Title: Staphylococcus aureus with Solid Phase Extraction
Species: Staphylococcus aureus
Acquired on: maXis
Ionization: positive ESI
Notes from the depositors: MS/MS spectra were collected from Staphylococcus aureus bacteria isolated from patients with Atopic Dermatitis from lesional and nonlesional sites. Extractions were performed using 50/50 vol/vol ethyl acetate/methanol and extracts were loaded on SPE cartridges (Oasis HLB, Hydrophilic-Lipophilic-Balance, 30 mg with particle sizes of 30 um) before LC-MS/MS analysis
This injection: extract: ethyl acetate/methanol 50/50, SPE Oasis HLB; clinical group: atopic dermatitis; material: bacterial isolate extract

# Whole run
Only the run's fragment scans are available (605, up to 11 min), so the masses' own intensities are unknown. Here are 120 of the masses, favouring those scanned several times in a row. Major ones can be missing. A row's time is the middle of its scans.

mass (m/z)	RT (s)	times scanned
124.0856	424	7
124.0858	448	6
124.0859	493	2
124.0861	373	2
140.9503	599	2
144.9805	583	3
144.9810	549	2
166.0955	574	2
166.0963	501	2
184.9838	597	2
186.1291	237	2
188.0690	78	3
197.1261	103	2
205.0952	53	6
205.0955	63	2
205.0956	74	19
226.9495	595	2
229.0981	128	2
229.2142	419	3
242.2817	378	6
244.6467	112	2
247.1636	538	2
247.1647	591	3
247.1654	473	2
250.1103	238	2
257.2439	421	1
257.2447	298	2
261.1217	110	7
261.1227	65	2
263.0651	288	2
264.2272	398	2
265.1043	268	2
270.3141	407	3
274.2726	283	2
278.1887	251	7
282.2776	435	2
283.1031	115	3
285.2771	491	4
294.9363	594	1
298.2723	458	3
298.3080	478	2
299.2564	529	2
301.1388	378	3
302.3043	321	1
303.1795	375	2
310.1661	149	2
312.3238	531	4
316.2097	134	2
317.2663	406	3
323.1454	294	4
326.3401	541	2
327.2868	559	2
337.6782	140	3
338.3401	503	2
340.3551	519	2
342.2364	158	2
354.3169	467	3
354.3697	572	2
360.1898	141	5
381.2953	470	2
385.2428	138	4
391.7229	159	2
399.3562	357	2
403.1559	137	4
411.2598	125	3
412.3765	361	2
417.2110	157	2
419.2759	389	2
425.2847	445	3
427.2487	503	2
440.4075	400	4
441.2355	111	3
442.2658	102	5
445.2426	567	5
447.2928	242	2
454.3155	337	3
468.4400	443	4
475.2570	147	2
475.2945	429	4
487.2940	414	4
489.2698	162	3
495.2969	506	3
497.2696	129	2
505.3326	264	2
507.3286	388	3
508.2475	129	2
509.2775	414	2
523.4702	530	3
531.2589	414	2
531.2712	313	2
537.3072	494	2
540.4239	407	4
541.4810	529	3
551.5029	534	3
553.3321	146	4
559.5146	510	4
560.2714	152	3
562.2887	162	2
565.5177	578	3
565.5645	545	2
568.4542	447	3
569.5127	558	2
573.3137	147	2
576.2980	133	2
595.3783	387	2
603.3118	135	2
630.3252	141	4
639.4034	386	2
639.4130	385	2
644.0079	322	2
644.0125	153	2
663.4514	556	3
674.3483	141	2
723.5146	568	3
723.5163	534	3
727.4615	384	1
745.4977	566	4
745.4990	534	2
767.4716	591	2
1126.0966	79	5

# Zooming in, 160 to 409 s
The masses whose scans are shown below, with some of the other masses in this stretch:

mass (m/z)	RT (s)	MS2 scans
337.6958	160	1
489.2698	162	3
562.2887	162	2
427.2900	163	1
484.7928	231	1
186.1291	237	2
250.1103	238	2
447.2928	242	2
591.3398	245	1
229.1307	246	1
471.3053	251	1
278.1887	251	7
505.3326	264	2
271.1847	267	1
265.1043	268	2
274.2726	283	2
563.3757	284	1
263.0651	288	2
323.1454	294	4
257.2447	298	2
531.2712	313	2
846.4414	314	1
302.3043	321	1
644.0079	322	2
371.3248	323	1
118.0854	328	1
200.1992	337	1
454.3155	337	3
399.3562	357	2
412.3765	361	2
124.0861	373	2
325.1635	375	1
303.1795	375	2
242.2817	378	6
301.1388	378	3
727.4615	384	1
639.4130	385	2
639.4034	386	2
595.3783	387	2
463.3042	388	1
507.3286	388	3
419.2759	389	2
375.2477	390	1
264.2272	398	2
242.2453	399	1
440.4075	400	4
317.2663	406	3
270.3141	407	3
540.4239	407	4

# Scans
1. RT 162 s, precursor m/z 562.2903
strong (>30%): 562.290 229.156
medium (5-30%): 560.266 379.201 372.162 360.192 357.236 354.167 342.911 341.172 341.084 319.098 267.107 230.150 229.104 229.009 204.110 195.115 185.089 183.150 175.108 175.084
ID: Ion C24H44N5O8S+, likely [M+H]+ of C24H43N5O8S; structure open. This scan alone may not settle the call. Estimated probability 0.83.
Annotated peaks:
175.108 C7H15N2O3+
183.150 C10H19N2O+
230.150 C10H20N3O3+
319.098 C12H19N2O6S+
562.290 precursor

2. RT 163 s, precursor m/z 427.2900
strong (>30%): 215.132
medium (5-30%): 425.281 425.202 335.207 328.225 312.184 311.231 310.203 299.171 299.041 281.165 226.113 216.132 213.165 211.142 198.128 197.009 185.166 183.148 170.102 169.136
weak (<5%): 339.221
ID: The ion is C21H39N4O5+. This scan alone may not settle the call.

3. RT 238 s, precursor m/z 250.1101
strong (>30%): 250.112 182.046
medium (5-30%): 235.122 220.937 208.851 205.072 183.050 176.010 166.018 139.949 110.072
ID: Tentative composition C11H16N5S+. This scan alone may not settle the call.

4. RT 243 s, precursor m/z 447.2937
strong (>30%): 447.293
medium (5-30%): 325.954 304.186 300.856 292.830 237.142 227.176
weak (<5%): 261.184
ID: Tentative composition C21H44NaO8+. This ion alone may not settle the call.

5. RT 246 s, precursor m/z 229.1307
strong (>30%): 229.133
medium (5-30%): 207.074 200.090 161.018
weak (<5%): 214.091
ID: Tentative composition C14H17N2O+. This scan alone may not settle the call.

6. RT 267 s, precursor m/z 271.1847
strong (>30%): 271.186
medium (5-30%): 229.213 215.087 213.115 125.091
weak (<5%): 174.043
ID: The ion is C13H28NaO4+. This ion alone may not settle the call.

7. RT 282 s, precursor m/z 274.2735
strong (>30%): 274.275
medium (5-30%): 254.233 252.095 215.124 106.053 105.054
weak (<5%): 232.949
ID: Tentative composition C16H36NO2+. This scan alone may not settle the call.

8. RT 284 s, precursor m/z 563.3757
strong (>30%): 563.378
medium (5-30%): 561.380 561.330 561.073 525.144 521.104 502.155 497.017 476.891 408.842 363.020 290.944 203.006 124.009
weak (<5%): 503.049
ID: Tentative composition C27H56NaO10+. This ion alone may not settle the call.

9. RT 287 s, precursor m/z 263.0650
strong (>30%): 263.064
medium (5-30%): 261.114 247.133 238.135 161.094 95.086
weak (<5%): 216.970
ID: Tentative composition C15H12NaO3+. This ion alone may not settle the call.

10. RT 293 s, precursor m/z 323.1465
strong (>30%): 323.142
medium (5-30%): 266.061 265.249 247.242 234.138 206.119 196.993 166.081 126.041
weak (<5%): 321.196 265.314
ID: Tentative composition C15H24NaO6+. This scan alone may not settle the call.

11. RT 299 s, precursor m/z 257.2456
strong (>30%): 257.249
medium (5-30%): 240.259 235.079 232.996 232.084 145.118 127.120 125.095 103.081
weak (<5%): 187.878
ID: Tentative composition C16H33O2+. This scan alone may not settle the call. Much of the strong signal is not assigned to this ion.

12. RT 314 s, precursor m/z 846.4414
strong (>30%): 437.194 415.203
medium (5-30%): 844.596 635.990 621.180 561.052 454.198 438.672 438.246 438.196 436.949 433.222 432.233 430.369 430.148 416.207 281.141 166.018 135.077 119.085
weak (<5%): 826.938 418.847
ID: Tentative composition C48H64NO12+. This ion alone may not settle the call. Estimated probability 0.70.
Annotated peaks:
119.085 C9H11+
415.203 C31H27O+
430.148 C22H24NO8+
430.369 C28H48NO2+
437.194 C26H29O6+
438.246 C23H36NO7+
454.198 C29H28NO4+

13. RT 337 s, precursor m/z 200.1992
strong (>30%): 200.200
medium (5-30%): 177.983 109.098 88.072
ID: Tentative composition C12H26NO+.

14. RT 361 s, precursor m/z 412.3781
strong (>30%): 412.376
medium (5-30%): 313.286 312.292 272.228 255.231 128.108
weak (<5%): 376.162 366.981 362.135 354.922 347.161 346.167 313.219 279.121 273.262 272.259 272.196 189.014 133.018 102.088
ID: Tentative composition C25H50NO3+. Estimated probability 0.55.
Annotated peaks:
128.108 C7H14NO+
255.231 C16H31O2+
272.259 C16H34NO2+
312.292 C19H38NO2+
313.286 C23H37+
412.376 precursor

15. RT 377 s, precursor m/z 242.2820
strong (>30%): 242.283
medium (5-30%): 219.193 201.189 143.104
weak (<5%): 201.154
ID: Tentative composition C16H36N+.

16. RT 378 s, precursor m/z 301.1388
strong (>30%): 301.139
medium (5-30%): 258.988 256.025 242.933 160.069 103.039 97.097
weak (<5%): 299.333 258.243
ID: Tentative composition C16H22NaO4+. This scan alone may not settle the call.

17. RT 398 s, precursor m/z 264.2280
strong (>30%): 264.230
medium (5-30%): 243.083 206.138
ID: Tentative composition C15H31NNaO+. This ion alone may not settle the call.

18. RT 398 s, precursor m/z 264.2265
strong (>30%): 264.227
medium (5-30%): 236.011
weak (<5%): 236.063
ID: Tentative composition C15H31NNaO+. This ion alone may not settle the call.

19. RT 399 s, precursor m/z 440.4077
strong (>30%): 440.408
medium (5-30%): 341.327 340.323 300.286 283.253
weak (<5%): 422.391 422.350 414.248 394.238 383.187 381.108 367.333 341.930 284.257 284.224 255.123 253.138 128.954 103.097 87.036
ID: Ion C27H54NO3+, likely [M+H]+ of C27H53NO3; structure open. This scan alone may not settle the call. Estimated probability 0.81.
Candidates for C27H53NO3 [M+H]+, with the chance of each:
0.17 CCCCCCCCCCCCCCCC(=O)OCCN1C(C)(C)CC(O)CC1(C)C (in silico)
0.83 something else
Annotated peaks:
284.224 C16H30NO3+
300.286 C18H38NO2+
340.323 C21H42NO2+
440.408 precursor

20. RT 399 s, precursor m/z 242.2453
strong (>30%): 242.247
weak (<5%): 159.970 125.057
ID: Tentative composition C15H32NO+. This scan alone may not settle the call.

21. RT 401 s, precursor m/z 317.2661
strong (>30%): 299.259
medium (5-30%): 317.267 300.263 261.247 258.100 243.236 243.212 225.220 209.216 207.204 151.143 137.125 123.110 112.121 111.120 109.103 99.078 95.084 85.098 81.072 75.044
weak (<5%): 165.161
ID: A weak lead: MG 15:0, C18H36O4, [M+H]+. Estimated probability 0.64.
Annotated peaks:
75.044 C3H7O2+
95.084 C7H11+
225.220 C15H29O+ loss of C3H8O3
299.259 C18H35O3+ loss of H2O
317.267 precursor

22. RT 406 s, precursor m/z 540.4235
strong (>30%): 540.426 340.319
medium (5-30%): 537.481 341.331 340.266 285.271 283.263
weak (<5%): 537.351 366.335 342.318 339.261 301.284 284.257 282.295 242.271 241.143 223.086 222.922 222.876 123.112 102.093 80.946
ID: Tentative composition C31H58NO6+. Estimated probability 0.78.
Annotated peaks:
241.143 C13H21O4+
283.263 C18H35O2+
301.284 C22H37+
340.319 C21H42NO2+
366.335 C23H44NO2+
540.426 precursor

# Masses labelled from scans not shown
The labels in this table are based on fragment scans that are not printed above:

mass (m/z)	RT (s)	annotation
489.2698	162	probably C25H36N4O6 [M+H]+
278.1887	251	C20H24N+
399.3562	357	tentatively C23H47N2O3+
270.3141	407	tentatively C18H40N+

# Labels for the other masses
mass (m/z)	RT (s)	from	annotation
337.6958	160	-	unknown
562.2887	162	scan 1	probably C24H43N5O8S [M+H]+
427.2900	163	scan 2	probably C21H39N4O5+
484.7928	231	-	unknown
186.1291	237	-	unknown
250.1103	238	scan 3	tentatively C11H16N5S+
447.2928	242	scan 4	tentatively C21H44NaO8+
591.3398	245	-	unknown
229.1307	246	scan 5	tentatively C14H17N2O+
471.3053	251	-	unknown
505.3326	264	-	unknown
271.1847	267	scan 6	probably C13H28NaO4+
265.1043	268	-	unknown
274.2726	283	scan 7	tentatively C16H36NO2+
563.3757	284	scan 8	tentatively C27H56NaO10+
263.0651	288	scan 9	tentatively C15H12NaO3+
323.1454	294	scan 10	tentatively C15H24NaO6+
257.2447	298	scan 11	tentatively C16H33O2+ (the spectrum may be mixed)
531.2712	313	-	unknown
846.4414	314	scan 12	tentatively C48H64NO12+
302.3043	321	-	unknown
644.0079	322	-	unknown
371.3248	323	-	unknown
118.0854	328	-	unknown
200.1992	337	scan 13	tentatively C12H26NO+
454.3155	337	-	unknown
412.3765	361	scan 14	tentatively C25H50NO3+
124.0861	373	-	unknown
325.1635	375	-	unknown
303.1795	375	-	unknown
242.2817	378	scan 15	tentatively C16H36N+
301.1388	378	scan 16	tentatively C16H22NaO4+
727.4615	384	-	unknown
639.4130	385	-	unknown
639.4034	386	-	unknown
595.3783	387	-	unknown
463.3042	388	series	probably an ethoxylated polymer, one of a series 44.026 Da apart in neutral mass
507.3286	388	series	probably an ethoxylated polymer, one of a series 44.026 Da apart in neutral mass
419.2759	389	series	probably an ethoxylated polymer, one of a series 44.026 Da apart in neutral mass
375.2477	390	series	probably an ethoxylated polymer, one of a series 44.026 Da apart in neutral mass
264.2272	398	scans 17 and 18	tentatively C15H31NNaO+
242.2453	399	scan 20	tentatively C15H32NO+
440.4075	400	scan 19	probably C27H53NO3 [M+H]+
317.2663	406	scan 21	tentatively MG 15:0, C18H36O4 [M+H]+
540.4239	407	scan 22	tentatively C31H58NO6+